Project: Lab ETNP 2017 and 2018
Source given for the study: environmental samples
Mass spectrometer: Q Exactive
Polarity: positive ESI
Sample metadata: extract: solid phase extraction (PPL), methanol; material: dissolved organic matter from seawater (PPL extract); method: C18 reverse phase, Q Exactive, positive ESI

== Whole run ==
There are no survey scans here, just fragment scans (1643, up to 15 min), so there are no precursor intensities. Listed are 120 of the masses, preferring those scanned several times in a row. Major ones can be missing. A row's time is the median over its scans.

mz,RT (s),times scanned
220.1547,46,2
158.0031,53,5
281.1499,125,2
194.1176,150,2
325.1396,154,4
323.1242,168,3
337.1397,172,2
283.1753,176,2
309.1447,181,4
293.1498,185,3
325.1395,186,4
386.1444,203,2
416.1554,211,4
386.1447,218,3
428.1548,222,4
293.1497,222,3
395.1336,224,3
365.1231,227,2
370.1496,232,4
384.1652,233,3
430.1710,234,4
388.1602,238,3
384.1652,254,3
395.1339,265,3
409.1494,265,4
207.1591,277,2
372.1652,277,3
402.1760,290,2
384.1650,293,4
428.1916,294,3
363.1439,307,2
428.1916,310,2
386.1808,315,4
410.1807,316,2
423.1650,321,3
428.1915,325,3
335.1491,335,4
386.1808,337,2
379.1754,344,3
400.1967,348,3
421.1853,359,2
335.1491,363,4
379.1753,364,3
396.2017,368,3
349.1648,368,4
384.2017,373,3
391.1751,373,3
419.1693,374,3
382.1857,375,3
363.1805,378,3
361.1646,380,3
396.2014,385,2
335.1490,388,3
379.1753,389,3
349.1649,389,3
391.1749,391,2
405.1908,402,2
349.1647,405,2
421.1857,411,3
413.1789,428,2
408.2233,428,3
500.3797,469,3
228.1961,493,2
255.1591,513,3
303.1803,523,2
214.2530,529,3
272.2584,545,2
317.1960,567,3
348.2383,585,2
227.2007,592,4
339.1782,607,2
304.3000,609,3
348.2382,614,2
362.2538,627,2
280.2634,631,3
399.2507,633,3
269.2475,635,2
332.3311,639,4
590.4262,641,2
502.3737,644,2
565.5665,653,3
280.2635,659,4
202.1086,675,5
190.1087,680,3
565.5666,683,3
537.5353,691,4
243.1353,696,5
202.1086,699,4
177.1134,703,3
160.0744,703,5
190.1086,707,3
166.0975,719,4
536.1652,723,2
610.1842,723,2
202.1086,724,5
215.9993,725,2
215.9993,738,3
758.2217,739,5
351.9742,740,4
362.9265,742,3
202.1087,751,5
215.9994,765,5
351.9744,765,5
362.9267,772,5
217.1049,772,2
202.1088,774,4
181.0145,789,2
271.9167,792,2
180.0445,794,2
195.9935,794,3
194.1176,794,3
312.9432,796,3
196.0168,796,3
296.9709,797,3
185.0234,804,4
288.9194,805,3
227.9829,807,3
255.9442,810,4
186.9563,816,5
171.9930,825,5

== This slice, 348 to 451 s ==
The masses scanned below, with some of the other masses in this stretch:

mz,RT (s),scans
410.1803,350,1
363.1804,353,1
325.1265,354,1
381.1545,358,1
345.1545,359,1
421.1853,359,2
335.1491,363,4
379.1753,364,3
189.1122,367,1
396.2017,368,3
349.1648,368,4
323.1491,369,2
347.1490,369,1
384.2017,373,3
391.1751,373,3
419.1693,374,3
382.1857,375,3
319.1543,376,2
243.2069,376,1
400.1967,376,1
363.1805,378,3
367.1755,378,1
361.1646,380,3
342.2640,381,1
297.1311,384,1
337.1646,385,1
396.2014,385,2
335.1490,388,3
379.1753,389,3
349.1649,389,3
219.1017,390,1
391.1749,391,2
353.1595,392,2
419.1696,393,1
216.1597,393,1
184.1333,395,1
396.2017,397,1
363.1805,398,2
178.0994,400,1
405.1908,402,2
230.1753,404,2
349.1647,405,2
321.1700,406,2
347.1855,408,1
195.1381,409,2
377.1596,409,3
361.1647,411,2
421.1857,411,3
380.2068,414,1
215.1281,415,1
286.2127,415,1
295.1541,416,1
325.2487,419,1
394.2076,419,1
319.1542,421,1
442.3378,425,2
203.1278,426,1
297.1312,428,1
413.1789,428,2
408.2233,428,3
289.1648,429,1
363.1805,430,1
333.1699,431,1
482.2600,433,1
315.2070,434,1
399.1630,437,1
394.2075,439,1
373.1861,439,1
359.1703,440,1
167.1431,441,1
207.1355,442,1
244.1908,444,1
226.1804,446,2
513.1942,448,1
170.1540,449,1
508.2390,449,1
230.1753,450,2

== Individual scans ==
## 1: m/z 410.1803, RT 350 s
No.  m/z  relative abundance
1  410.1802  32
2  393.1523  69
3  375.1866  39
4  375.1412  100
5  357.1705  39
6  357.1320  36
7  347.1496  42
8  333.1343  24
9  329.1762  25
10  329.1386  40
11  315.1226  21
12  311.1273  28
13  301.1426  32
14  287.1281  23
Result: Likely formula C20H24O8 ([M+NH4]+, ion C20H28NO8+). Estimated probability 0.96.
Peak assignments:
  m/z 287.1281 C17H19O4+
  m/z 311.1273 C19H19O4+
  m/z 315.1226 C18H19O5+
  m/z 329.1386 C19H21O5+
  m/z 333.1343 C18H21O6+ loss of C2H7NO2
  m/z 347.1496 C19H23O6+ loss of CH5NO2
  m/z 410.1802 precursor

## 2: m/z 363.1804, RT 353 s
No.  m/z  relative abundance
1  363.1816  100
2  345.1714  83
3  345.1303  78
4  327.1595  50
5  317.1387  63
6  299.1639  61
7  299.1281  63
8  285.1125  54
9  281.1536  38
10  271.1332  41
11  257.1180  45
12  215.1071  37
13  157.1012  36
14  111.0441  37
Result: Likely formula C20H26O6 ([M+H]+, ion C20H27O6+). Estimated probability 0.89.
Peak assignments:
  m/z 111.0441 C6H7O2+
  m/z 157.1012 C12H13+
  m/z 215.1071 C14H15O2+
  m/z 257.1180 C16H17O3+
  m/z 271.1332 C17H19O3+ loss of C3H8O3
  m/z 281.1536 C19H21O2+
  m/z 285.1125 C17H17O4+
  m/z 299.1281 C18H19O4+
  m/z 299.1639 C19H23O3+ loss of CH2O2 + H2O
  m/z 317.1387 C18H21O5+ loss of C2H6O
  m/z 327.1595 C20H23O4+ loss of 2 H2O
  m/z 363.1816 precursor

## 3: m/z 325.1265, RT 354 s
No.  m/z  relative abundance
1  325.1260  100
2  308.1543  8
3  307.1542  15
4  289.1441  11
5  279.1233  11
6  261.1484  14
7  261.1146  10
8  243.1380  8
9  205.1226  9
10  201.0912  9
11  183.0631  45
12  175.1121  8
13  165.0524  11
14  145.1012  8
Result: Likely formula C14H22O7 ([M+Na]+, ion C14H22NaO7+). Estimated probability 0.76.
Peak assignments:
  m/z 145.1012 C11H13+
  m/z 165.0524 C7H10NaO3+
  m/z 175.1121 C12H15O+
  m/z 183.0631 C7H12NaO4+
  m/z 201.0912 C13H13O2+
  m/z 205.1226 C13H17O2+
  m/z 325.1260 precursor

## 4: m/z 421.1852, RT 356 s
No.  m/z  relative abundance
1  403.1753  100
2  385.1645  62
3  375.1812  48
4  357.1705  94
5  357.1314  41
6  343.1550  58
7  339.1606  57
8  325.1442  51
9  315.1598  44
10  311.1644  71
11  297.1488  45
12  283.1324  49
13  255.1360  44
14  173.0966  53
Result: Best ion formula, uncertain: C22H29O8+. Estimated probability 0.79.
Peak assignments:
  m/z 173.0966 C12H13O+
  m/z 283.1324 C18H19O3+
  m/z 297.1488 C19H21O3+
  m/z 311.1644 C20H23O3+
  m/z 315.1598 C19H23O4+
  m/z 325.1442 C20H21O4+
  m/z 343.1550 C20H23O5+ loss of C2H6O3
  m/z 357.1705 C21H25O5+ loss of CH2O2 + H2O
  m/z 375.1812 C21H27O6+ loss of CH2O2
  m/z 385.1645 C22H25O6+ loss of 2 H2O
  m/z 403.1753 C22H27O7+ loss of H2O

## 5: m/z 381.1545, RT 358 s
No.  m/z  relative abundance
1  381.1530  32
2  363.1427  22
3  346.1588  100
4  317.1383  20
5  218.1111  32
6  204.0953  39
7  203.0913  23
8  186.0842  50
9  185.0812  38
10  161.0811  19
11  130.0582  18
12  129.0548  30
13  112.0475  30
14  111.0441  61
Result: Best ion formula, uncertain: C19H25O8+.

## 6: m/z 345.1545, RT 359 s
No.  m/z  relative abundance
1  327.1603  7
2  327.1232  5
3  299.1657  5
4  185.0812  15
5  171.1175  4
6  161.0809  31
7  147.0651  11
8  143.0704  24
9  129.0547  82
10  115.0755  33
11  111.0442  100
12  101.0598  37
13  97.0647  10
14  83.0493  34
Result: Likely formula C16H24O8 ([M+H]+, ion C16H25O8+). Estimated probability 0.73.
Peak assignments:
  m/z 83.0493 C5H7O+
  m/z 97.0647 C6H9O+
  m/z 101.0598 C5H9O2+
  m/z 111.0442 C6H7O2+
  m/z 115.0755 C6H11O2+
  m/z 129.0547 C6H9O3+
  m/z 143.0704 C7H11O3+
  m/z 147.0651 C6H11O4+
  m/z 161.0809 C7H13O4+
  m/z 185.0812 C9H13O4+

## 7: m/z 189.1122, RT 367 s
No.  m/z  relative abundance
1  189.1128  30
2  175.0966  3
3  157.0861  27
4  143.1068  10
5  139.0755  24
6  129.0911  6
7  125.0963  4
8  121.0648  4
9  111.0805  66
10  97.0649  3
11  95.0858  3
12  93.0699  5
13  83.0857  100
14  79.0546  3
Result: [M+H]+ of C9H16O4; a weak lead is Suberic acid monomethyl ester, COC(=O)CCCCCCC(=O)O or something close to it. Estimated probability 0.51.
Ranked candidates for C9H16O4 [M+H]+:
  Suberic acid monomethyl ester, COC(=O)CCCCCCC(=O)O: 35%
  Azelaic acid, O=C(O)CCCCCCCC(=O)O: 10%
  not listed: 55%
Peak assignments:
  m/z 83.0857 C6H11+
  m/z 93.0699 C7H9+
  m/z 111.0805 C7H11O+ loss of C2H6O3
  m/z 129.0911 C7H13O2+ loss of C2H4O2
  m/z 139.0755 C8H11O2+
  m/z 143.1068 C8H15O2+ loss of CH2O2
  m/z 157.0861 C8H13O3+ loss of CH4O
  m/z 189.1128 precursor

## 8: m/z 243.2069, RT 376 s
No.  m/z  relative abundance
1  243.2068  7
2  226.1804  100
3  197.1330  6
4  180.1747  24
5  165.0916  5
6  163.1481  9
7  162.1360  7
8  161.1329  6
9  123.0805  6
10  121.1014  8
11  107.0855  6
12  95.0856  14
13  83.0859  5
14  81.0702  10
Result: Likely formula C13H26N2O2 ([M+H]+, ion C13H27N2O2+). Estimated probability 0.86. Likely class: Fatty Acyls.
Ranked candidates for C13H26N2O2 [M+H]+:
  tridecanediamide, NC(=O)CCCCCCCCCCCC(N)=O: 39%
  not listed: 61%
Peak assignments:
  m/z 81.0702 C6H9+
  m/z 83.0859 C6H11+
  m/z 95.0856 C7H11+
  m/z 107.0855 C8H11+
  m/z 121.1014 C9H13+
  m/z 123.0805 C8H11O+
  m/z 161.1329 C12H17+
  m/z 163.1481 C12H19+
  m/z 180.1747 C12H22N+ loss of CH5NO2
  m/z 226.1804 C13H24NO2+ loss of NH3
  m/z 243.2068 precursor

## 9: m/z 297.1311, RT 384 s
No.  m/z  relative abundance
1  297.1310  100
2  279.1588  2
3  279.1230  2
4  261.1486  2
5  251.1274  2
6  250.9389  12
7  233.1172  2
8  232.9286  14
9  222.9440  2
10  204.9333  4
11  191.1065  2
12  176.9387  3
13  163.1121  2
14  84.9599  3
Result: The ion is C13H22NaO6+. Another ion of the same compound would help confirm this.

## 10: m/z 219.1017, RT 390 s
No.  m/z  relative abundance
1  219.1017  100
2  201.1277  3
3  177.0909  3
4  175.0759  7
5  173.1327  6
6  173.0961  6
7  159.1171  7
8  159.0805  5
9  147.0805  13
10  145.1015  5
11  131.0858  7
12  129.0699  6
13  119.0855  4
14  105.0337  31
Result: The ion is C13H15O3+. Estimated probability 1.00.
Peak assignments:
  m/z 105.0337 C7H5O+
  m/z 119.0855 C9H11+
  m/z 129.0699 C10H9+ loss of C3H6O3
  m/z 131.0858 C10H11+ loss of C3H4O3
  m/z 145.1015 C11H13+ loss of C2H2O3
  m/z 147.0805 C10H11O+ loss of C3H4O2
  m/z 159.0805 C11H11O+ loss of C2H4O2
  m/z 173.0961 C12H13O+ loss of CH2O2
  m/z 175.0759 C11H11O2+ loss of C2H4O
  m/z 177.0909 C11H13O2+ loss of C2H2O
  m/z 219.1017 precursor

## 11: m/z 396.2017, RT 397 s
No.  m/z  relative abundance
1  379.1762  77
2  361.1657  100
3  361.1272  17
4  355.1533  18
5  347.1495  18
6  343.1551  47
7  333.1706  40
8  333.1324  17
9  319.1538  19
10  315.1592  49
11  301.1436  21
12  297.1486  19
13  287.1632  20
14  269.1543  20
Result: Likely formula C20H26O7 ([M+NH4]+, ion C20H30NO7+). Estimated probability 0.97.
Peak assignments:
  m/z 269.1543 C18H21O2+
  m/z 297.1486 C19H21O3+
  m/z 301.1436 C18H21O4+
  m/z 315.1592 C19H23O4+
  m/z 319.1538 C18H23O5+ loss of C2H7NO2
  m/z 333.1706 C19H25O5+ loss of CH5NO2
  m/z 343.1551 C20H23O5+ loss of 2 H2O + NH3
  m/z 347.1495 C19H23O6+
  m/z 361.1657 C20H25O6+ loss of H2O + NH3
  m/z 379.1762 C20H27O7+ loss of NH3

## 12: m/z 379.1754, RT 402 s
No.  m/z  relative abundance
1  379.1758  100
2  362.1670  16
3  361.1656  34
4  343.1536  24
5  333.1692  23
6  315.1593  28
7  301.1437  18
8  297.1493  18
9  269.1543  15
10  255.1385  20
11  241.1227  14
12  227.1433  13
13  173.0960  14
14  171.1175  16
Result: Likely formula C20H26O7 ([M+H]+, ion C20H27O7+). Estimated probability 0.91.
Peak assignments:
  m/z 171.1175 C13H15+
  m/z 173.0960 C12H13O+
  m/z 227.1433 C16H19O+
  m/z 241.1227 C16H17O2+
  m/z 255.1385 C17H19O2+
  m/z 269.1543 C18H21O2+
  m/z 297.1493 C19H21O3+
  m/z 301.1437 C18H21O4+ loss of C2H6O3
  m/z 315.1593 C19H23O4+ loss of CH2O2 + H2O
  m/z 333.1692 C19H25O5+ loss of CH2O2
  m/z 343.1536 C20H23O5+ loss of 2 H2O
  m/z 361.1656 C20H25O6+ loss of H2O
  m/z 379.1758 precursor

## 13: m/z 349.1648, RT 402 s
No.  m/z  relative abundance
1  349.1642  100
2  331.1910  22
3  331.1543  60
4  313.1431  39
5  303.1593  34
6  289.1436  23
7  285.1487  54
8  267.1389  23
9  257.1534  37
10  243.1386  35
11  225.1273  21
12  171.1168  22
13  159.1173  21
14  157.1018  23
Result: Likely formula C19H24O6 ([M+H]+, ion C19H25O6+). Estimated probability 0.87.
Peak assignments:
  m/z 157.1018 C12H13+
  m/z 159.1173 C12H15+
  m/z 171.1168 C13H15+
  m/z 225.1273 C16H17O+
  m/z 243.1386 C16H19O2+
  m/z 257.1534 C17H21O2+ loss of C2H4O4
  m/z 267.1389 C18H19O2+
  m/z 285.1487 C18H21O3+ loss of CH2O2 + H2O
  m/z 289.1436 C17H21O4+ loss of C2H4O2
  m/z 303.1593 C18H23O4+ loss of CH2O2
  m/z 313.1431 C19H21O4+ loss of 2 H2O
  m/z 331.1543 C19H23O5+ loss of H2O
  m/z 349.1642 precursor

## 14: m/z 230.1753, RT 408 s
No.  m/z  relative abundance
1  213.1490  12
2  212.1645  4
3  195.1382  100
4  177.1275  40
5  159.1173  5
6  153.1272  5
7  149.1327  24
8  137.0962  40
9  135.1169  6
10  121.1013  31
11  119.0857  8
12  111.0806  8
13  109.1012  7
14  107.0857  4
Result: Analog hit: 2-((1S)-1-Hydroxypentyl)-4-methoxy-2,3-dihydropyran-6-one | CCCCC(O)C1CC(OC)=CC(=O)O1 | [M+NH4]+ | delta -1.9793 | +CH2 -O. 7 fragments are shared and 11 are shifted. Ion C12H24NO3+, neutral C12H20O3. The scaffold is a hypothesis.
Peak assignments:
  m/z 107.0857 C8H11+
  m/z 109.1012 C8H13+
  m/z 111.0806 C7H11O+
  m/z 119.0857 C9H11+
  m/z 121.1013 C9H13+
  m/z 135.1169 C10H15+
  m/z 137.0962 C9H13O+
  m/z 149.1327 C11H17+
  m/z 153.1272 C10H17O+ loss of C2H7NO2
  m/z 177.1275 C12H17O+ loss of 2 H2O + NH3
  m/z 195.1382 C12H19O2+ loss of H2O + NH3
  m/z 213.1490 C12H21O3+ loss of NH3

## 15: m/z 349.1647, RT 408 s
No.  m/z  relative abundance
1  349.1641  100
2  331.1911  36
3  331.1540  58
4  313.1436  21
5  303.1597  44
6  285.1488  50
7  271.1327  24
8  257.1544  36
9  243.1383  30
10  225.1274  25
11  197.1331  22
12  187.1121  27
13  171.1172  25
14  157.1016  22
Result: Likely formula C19H24O6 ([M+H]+, ion C19H25O6+). Estimated probability 0.86.
Peak assignments:
  m/z 157.1016 C12H13+
  m/z 171.1172 C13H15+
  m/z 187.1121 C13H15O+
  m/z 197.1331 C15H17+
  m/z 225.1274 C16H17O+
  m/z 243.1383 C16H19O2+
  m/z 257.1544 C17H21O2+ loss of C2H4O4
  m/z 271.1327 C17H19O3+ loss of C2H6O3
  m/z 285.1488 C18H21O3+ loss of CH2O2 + H2O
  m/z 303.1597 C18H23O4+ loss of CH2O2
  m/z 313.1436 C19H21O4+ loss of 2 H2O
  m/z 331.1540 C19H23O5+ loss of H2O
  m/z 349.1641 precursor

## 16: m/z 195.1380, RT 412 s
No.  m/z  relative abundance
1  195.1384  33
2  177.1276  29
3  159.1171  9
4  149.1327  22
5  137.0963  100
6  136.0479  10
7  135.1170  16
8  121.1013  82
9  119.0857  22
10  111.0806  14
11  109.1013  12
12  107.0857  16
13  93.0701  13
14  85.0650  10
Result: Comes out with scan 14, and the two masses fit one molecule, C12H20O3, as [M+NH4]+ there and [M+H-H2O]+ here. That would make the ion C12H19O2+.
Ranked candidates for C12H18O2 [M+H]+:
  3,4,4-trimethyl-5-(2-oxopropyl)cyclohex-2-en-1-one, CC(=O)CC1CC(=O)C=C(C)C1(C)C: 11%
  7,7-dimethyl-1-(2-oxopropyl)bicyclo[2.2.1]heptan-2-one, CC(=O)CC12CCC(CC1=O)C2(C)C: 7%
  not listed: 82%
Peak assignments:
  m/z 85.0650 C5H9O+
  m/z 93.0701 C7H9+
  m/z 107.0857 C8H11+ loss of C4H8O2
  m/z 109.1013 C8H13+ loss of C4H6O2
  m/z 111.0806 C7H11O+ loss of C5H8O
  m/z 119.0857 C9H11+ loss of C3H8O2
  m/z 121.1013 C9H13+ loss of C3H6O2
  m/z 135.1170 C10H15+ loss of C2H4O2
  m/z 137.0963 C9H13O+ loss of C3H6O
  m/z 149.1327 C11H17+ loss of CH2O2
  m/z 159.1171 C12H15+ loss of 2 H2O
  m/z 177.1276 C12H17O+ loss of H2O
  m/z 195.1384 precursor

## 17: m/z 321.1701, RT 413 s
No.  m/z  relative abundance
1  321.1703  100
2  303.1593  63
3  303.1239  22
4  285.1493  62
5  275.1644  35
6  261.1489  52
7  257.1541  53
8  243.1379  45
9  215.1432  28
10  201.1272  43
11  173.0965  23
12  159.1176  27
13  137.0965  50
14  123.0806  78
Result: Likely formula C18H24O5 ([M+H]+, ion C18H25O5+). Estimated probability 0.88.
Peak assignments:
  m/z 123.0806 C8H11O+
  m/z 137.0965 C9H13O+
  m/z 159.1176 C12H15+
  m/z 173.0965 C12H13O+
  m/z 201.1272 C14H17O+
  m/z 215.1432 C15H19O+
  m/z 243.1379 C16H19O2+ loss of C2H6O3
  m/z 257.1541 C17H21O2+ loss of CH2O2 + H2O
  m/z 261.1489 C16H21O3+ loss of C2H4O2
  m/z 275.1644 C17H23O3+ loss of CH2O2
  m/z 285.1493 C18H21O3+ loss of 2 H2O
  m/z 303.1593 C18H23O4+ loss of H2O
  m/z 321.1703 precursor

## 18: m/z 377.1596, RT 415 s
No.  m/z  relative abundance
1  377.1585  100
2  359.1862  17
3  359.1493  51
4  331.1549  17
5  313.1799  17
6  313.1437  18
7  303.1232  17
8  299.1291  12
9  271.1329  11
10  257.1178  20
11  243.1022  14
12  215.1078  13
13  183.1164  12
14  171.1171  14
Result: The ion is C20H25O7+. Estimated probability 1.00.
Peak assignments:
  m/z 171.1171 C13H15+
  m/z 183.1164 C14H15+
  m/z 215.1078 C14H15O2+
  m/z 243.1022 C15H15O3+
  m/z 257.1178 C16H17O3+
  m/z 271.1329 C17H19O3+
  m/z 303.1232 C17H19O5+ loss of C3H6O2
  m/z 313.1437 C19H21O4+ loss of CH2O2 + H2O
  m/z 331.1549 C19H23O5+ loss of CH2O2
  m/z 359.1493 C20H23O6+ loss of H2O
  m/z 377.1585 precursor

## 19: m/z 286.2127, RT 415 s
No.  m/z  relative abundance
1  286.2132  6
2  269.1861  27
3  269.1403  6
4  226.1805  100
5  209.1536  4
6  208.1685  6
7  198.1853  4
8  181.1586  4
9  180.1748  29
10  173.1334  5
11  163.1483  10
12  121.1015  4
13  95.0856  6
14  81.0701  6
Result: Likely formula C14H27N3O3 ([M+H]+, ion C14H28N3O3+). Estimated probability 0.90.
Peak assignments:
  m/z 81.0701 C6H9+
  m/z 95.0856 C7H11+
  m/z 163.1483 C12H19+
  m/z 173.1334 C13H17+
  m/z 180.1748 C12H22N+
  m/z 181.1586 C12H21O+
  m/z 198.1853 C12H24NO+ loss of C2H4N2O2
  m/z 226.1805 C13H24NO2+ loss of CH4N2O
  m/z 269.1861 C14H25N2O3+ loss of NH3
  m/z 286.2132 precursor

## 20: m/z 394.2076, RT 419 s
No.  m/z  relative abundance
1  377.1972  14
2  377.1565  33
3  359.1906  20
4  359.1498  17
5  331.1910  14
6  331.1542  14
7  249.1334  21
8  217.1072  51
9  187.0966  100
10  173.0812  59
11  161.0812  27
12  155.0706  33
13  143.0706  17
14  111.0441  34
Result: Best ion formula, uncertain: C17H32NO9+. Another ion of the same compound would help confirm this. Estimated probability 0.76.
Peak assignments:
  m/z 111.0441 C6H7O2+
  m/z 143.0706 C7H11O3+
  m/z 155.0706 C8H11O3+
  m/z 161.0812 C7H13O4+
  m/z 173.0812 C8H13O4+
  m/z 187.0966 C9H15O4+
  m/z 217.1072 C10H17O5+
  m/z 249.1334 C11H21O6+

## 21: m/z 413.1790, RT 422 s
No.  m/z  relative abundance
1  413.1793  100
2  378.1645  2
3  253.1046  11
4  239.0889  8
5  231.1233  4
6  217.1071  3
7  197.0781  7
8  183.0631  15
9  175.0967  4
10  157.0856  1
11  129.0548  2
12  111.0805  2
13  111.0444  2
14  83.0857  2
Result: Likely formula C18H30O9 ([M+Na]+, ion C18H30NaO9+). Another ion of the same compound would help confirm this. Estimated probability 0.88.
Peak assignments:
  m/z 83.0857 C6H11+
  m/z 111.0444 C6H7O2+
  m/z 111.0805 C7H11O+
  m/z 129.0548 C6H9O3+
  m/z 157.0856 C8H13O3+
  m/z 175.0967 C8H15O4+
  m/z 183.0631 C7H12NaO4+
  m/z 197.0781 C8H14NaO4+
  m/z 217.1071 C10H17O5+
  m/z 231.1233 C11H19O5+
  m/z 239.0889 C10H16NaO5+
  m/z 253.1046 C11H18NaO5+
  m/z 413.1793 precursor

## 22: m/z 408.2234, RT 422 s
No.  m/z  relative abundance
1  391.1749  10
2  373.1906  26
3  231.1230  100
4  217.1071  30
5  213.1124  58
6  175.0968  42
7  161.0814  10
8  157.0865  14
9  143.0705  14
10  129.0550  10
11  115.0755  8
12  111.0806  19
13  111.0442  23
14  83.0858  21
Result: Appears at about the same time as scan 21, and together they fit one molecule, C18H30O9, as [M+Na]+ there and [M+NH4]+ here. That would make the ion C18H34NO9+.
Peak assignments:
  m/z 83.0858 C6H11+
  m/z 111.0442 C6H7O2+
  m/z 111.0806 C7H11O+
  m/z 115.0755 C6H11O2+
  m/z 129.0550 C6H9O3+
  m/z 143.0705 C7H11O3+
  m/z 157.0865 C8H13O3+
  m/z 161.0814 C7H13O4+
  m/z 175.0968 C8H15O4+
  m/z 213.1124 C11H17O4+
  m/z 217.1071 C10H17O5+
  m/z 231.1230 C11H19O5+

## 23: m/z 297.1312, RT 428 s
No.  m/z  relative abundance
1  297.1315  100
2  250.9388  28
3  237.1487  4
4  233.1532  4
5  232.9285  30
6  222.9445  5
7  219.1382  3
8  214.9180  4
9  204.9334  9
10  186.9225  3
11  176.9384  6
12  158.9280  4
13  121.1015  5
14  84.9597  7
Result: Reads as inorganic or metal-containing ion. Estimated probability 0.80.

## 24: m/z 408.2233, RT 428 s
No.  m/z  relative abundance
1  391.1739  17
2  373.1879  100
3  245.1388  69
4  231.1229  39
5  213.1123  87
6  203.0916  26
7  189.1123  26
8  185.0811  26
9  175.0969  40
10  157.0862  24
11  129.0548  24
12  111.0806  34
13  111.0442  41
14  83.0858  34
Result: Elutes with scan 21, and the two masses fit one molecule, C18H30O9, as [M+Na]+ there and [M+NH4]+ here. So this ion is probably C18H34NO9+.
Peak assignments:
  m/z 83.0858 C6H11+
  m/z 111.0442 C6H7O2+
  m/z 111.0806 C7H11O+
  m/z 129.0548 C6H9O3+
  m/z 157.0862 C8H13O3+
  m/z 175.0969 C8H15O4+
  m/z 185.0811 C9H13O4+
  m/z 189.1123 C9H17O4+
  m/z 203.0916 C9H15O5+
  m/z 213.1123 C11H17O4+
  m/z 231.1229 C11H19O5+
  m/z 245.1388 C12H21O5+

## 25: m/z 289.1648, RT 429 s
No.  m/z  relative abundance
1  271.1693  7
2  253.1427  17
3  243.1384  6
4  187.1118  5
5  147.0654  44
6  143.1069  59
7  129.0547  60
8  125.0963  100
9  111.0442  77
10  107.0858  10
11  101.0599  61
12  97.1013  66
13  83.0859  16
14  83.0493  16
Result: The ion is C14H25O6+. Estimated probability 0.99.
Peak assignments:
  m/z 83.0493 C5H7O+
  m/z 83.0859 C6H11+
  m/z 97.1013 C7H13+
  m/z 101.0599 C5H9O2+
  m/z 107.0858 C8H11+
  m/z 111.0442 C6H7O2+
  m/z 125.0963 C8H13O+
  m/z 129.0547 C6H9O3+
  m/z 143.1069 C8H15O2+
  m/z 147.0654 C6H11O4+
  m/z 187.1118 C13H15O+
  m/z 253.1427 C14H21O4+ loss of 2 H2O

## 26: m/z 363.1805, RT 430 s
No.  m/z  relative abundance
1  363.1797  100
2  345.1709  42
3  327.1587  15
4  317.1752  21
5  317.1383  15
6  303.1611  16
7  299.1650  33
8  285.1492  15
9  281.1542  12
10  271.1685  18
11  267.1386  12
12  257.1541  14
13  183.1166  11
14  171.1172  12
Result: Likely formula C20H26O6 ([M+H]+, ion C20H27O6+). Estimated probability 0.84.
Peak assignments:
  m/z 171.1172 C13H15+
  m/z 183.1166 C14H15+
  m/z 257.1541 C17H21O2+
  m/z 267.1386 C18H19O2+
  m/z 271.1685 C18H23O2+ loss of C2H4O4
  m/z 281.1542 C19H21O2+
  m/z 285.1492 C18H21O3+ loss of C2H6O3
  m/z 299.1650 C19H23O3+ loss of CH2O2 + H2O
  m/z 317.1383 C18H21O5+ loss of C2H6O
  m/z 317.1752 C19H25O4+ loss of CH2O2
  m/z 327.1587 C20H23O4+ loss of 2 H2O
  m/z 345.1709 C20H25O5+ loss of H2O
  m/z 363.1797 precursor

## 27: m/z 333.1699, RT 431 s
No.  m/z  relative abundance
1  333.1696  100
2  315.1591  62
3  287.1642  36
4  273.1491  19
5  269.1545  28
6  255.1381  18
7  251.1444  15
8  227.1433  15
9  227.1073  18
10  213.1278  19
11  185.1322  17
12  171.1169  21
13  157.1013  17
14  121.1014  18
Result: The ion is C19H25O5+. Estimated probability 1.00.
Peak assignments:
  m/z 121.1014 C9H13+
  m/z 157.1013 C12H13+
  m/z 171.1169 C13H15+
  m/z 185.1322 C14H17+
  m/z 213.1278 C15H17O+
  m/z 227.1073 C15H15O2+
  m/z 227.1433 C16H19O+
  m/z 255.1381 C17H19O2+ loss of C2H6O3
  m/z 269.1545 C18H21O2+ loss of CH2O2 + H2O
  m/z 273.1491 C17H21O3+ loss of C2H4O2
  m/z 287.1642 C18H23O3+ loss of CH2O2
  m/z 315.1591 C19H23O4+ loss of H2O
  m/z 333.1696 precursor

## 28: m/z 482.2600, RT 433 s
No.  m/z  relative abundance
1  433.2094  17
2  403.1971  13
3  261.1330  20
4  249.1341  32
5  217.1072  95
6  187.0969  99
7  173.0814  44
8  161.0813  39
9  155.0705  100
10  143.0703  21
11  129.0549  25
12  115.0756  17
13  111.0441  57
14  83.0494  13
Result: Likely formula C21H36O11 ([M+NH4]+, ion C21H40NO11+). Estimated probability 0.94.
Peak assignments:
  m/z 83.0494 C5H7O+
  m/z 111.0441 C6H7O2+
  m/z 115.0756 C6H11O2+
  m/z 129.0549 C6H9O3+
  m/z 143.0703 C7H11O3+
  m/z 155.0705 C8H11O3+
  m/z 161.0813 C7H13O4+
  m/z 173.0814 C8H13O4+
  m/z 187.0969 C9H15O4+
  m/z 217.1072 C10H17O5+
  m/z 249.1341 C11H21O6+
  m/z 261.1330 C12H21O6+
  m/z 403.1971 C19H31O9+

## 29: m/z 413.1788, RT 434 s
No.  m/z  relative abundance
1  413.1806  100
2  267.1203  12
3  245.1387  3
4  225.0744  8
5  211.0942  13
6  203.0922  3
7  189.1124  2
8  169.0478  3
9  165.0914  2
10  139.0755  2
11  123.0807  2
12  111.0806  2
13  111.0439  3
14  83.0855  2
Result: Likely formula C18H30O9 ([M+Na]+, ion C18H30NaO9+). Another ion of the same compound would help confirm this. Estimated probability 0.92.
Peak assignments:
  m/z 83.0855 C6H11+
  m/z 111.0439 C6H7O2+
  m/z 111.0806 C7H11O+
  m/z 123.0807 C8H11O+
  m/z 139.0755 C8H11O2+
  m/z 165.0914 C10H13O2+
  m/z 169.0478 C6H10NaO4+
  m/z 189.1124 C9H17O4+
  m/z 203.0922 C9H15O5+
  m/z 211.0942 C9H16NaO4+
  m/z 225.0744 C9H14NaO5+
  m/z 245.1387 C12H21O5+
  m/z 267.1203 C12H20NaO5+
  m/z 413.1806 precursor

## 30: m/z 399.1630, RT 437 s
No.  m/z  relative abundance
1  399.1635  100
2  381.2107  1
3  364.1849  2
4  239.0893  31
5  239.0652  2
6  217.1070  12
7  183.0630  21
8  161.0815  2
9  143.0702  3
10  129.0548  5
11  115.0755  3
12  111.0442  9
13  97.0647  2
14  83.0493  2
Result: Likely formula C17H28O9 ([M+Na]+, ion C17H28NaO9+). Estimated probability 0.97.
Peak assignments:
  m/z 83.0493 C5H7O+
  m/z 97.0647 C6H9O+
  m/z 111.0442 C6H7O2+
  m/z 115.0755 C6H11O2+
  m/z 129.0548 C6H9O3+
  m/z 143.0702 C7H11O3+
  m/z 161.0815 C7H13O4+
  m/z 183.0630 C7H12NaO4+
  m/z 217.1070 C10H17O5+
  m/z 239.0893 C10H16NaO5+
  m/z 399.1635 precursor

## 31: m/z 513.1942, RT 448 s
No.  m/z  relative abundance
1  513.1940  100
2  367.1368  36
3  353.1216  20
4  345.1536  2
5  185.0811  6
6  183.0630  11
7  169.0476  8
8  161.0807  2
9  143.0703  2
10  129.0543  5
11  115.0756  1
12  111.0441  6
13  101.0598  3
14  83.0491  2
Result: Likely formula C22H34O12 ([M+Na]+, ion C22H34NaO12+). Estimated probability 0.98.
Peak assignments:
  m/z 83.0491 C5H7O+
  m/z 101.0598 C5H9O2+
  m/z 111.0441 C6H7O2+
  m/z 129.0543 C6H9O3+
  m/z 143.0703 C7H11O3+
  m/z 161.0807 C7H13O4+
  m/z 169.0476 C6H10NaO4+
  m/z 183.0630 C7H12NaO4+
  m/z 185.0811 C9H13O4+
  m/z 353.1216 C15H22NaO8+
  m/z 367.1368 C16H24NaO8+
  m/z 513.1940 precursor

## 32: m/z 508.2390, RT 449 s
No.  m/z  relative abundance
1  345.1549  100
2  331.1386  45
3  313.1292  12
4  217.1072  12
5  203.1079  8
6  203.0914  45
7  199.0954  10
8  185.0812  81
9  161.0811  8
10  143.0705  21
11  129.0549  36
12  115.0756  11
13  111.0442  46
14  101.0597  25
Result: Appears at about the same time as scan 31, and together they fit one molecule, C22H34O12, as [M+Na]+ there and [M+NH4]+ here. So this ion is probably C22H38NO12+.
Peak assignments:
  m/z 101.0597 C5H9O2+
  m/z 111.0442 C6H7O2+
  m/z 115.0756 C6H11O2+
  m/z 129.0549 C6H9O3+
  m/z 143.0705 C7H11O3+
  m/z 161.0811 C7H13O4+
  m/z 185.0812 C9H13O4+
  m/z 203.0914 C9H15O5+
  m/z 217.1072 C10H17O5+
  m/z 313.1292 C15H21O7+
  m/z 331.1386 C15H23O8+
  m/z 345.1549 C16H25O8+

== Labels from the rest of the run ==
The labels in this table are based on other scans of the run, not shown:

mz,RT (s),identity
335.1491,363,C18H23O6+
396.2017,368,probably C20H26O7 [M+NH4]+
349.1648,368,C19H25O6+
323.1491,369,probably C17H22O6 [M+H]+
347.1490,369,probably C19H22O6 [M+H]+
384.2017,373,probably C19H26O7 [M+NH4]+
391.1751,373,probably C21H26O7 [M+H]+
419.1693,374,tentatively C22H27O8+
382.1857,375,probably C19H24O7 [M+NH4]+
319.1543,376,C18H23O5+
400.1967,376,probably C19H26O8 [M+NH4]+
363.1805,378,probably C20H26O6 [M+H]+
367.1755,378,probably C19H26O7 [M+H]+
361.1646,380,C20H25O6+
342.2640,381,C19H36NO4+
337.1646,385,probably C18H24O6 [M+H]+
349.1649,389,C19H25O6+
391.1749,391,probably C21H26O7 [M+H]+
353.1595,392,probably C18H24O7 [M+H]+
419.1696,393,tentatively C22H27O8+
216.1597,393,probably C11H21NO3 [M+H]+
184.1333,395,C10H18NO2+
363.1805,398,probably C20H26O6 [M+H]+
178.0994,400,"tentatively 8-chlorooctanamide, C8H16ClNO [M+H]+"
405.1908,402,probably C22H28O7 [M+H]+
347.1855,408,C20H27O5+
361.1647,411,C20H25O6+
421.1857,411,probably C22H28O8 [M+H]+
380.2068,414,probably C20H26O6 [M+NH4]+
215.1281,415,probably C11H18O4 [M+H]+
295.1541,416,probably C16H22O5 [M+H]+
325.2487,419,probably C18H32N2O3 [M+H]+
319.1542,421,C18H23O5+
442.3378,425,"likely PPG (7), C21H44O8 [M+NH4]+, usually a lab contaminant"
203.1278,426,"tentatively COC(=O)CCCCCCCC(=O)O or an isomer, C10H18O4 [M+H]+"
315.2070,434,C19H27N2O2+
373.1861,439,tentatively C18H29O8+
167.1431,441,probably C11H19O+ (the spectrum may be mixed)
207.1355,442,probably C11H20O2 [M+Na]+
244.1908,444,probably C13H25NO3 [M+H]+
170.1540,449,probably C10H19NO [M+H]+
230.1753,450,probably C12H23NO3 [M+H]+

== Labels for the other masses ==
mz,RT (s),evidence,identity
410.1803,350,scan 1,probably C20H24O8 [M+NH4]+
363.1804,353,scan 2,probably C20H26O6 [M+H]+
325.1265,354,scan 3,probably C14H22O7 [M+Na]+
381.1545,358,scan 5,tentatively C19H25O8+
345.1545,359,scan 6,probably C16H24O8 [M+H]+
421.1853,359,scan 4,tentatively C22H29O8+
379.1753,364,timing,probably [M+H]+ of the molecule that gives 396.2017 (C20H26O7)
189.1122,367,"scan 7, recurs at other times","tentatively Suberic acid monomethyl ester or an isomer, C9H16O4 [M+H]+ (perhaps background, or a peak's tail)"
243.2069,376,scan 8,probably C13H26N2O2 [M+H]+
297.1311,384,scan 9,probably C13H22NaO6+
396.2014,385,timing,probably [M+NH4]+ of the molecule that gives 379.1753 (C20H26O7)
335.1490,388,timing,probably [M+H-H2O]+ of the molecule that gives 353.1595 (C18H24O7)
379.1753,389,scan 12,probably C20H26O7 [M+H]+
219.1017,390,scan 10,C13H15O3+
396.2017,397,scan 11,probably C20H26O7 [M+NH4]+
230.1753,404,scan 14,probably C12H20O3 [M+NH4]+
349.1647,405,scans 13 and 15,probably C19H24O6 [M+H]+
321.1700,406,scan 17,probably C18H24O5 [M+H]+
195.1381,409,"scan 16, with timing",probably [M+H-H2O]+ of the molecule that gives 230.1753 (C12H20O3)
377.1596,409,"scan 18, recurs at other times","C20H25O7+ (perhaps background, or a peak's tail)"
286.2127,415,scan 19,probably C14H27N3O3 [M+H]+
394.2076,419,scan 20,tentatively C17H32NO9+
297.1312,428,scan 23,probably an inorganic or metal-containing ion
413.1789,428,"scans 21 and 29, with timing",probably [M+Na]+ of the molecule that gives 408.2233 (C18H30O9)
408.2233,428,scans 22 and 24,probably C18H30O9 [M+NH4]+
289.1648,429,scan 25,C14H25O6+
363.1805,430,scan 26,probably C20H26O6 [M+H]+
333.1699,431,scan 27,C19H25O5+
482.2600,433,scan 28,probably C21H36O11 [M+NH4]+
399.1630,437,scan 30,probably C17H28O9 [M+Na]+
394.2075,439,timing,probably [M+NH4]+ of the molecule that gives 399.1630 (C17H28O9)
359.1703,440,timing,probably [M+H-H2O]+ of the molecule that gives 399.1630 (C17H28O9)
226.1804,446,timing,probably [M+H-H2O]+ of the molecule that gives 244.1908 (C13H25NO3)
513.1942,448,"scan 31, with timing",probably [M+Na]+ of the molecule that gives 508.2390 (C22H34O12)
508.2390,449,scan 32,probably C22H34O12 [M+NH4]+

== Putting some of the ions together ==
- At 368 s, 2 masses probably come from one molecule, C20H26O7: 396.2017 [M+NH4]+ and 379.1753 [M+H]+.
- At 389 s, 2 masses probably come from one molecule, C20H26O7: 379.1753 [M+H]+ and 396.2014 [M+NH4]+.
- At 392 s, 2 masses probably come from one molecule, C18H24O7: 353.1595 [M+H]+ and 335.1490 [M+H-H2O]+.
- At 404 s, 2 masses probably come from one molecule, C12H20O3: 230.1753 [M+NH4]+ and 195.1381 [M+H-H2O]+.
- At 428 s, 2 masses probably come from one molecule, C18H30O9: 408.2233 [M+NH4]+ and 413.1789 [M+Na]+.
- At 437 s, 3 masses probably come from one molecule, C17H28O9: 399.1630 [M+Na]+, 394.2075 [M+NH4]+ and 359.1703 [M+H-H2O]+.
- At 444 s, 2 masses probably come from one molecule, C13H25NO3: 244.1908 [M+H]+ and 226.1804 [M+H-H2O]+.
- At 449 s, 2 masses probably come from one molecule, C22H34O12: 508.2390 [M+NH4]+ and 513.1942 [M+Na]+.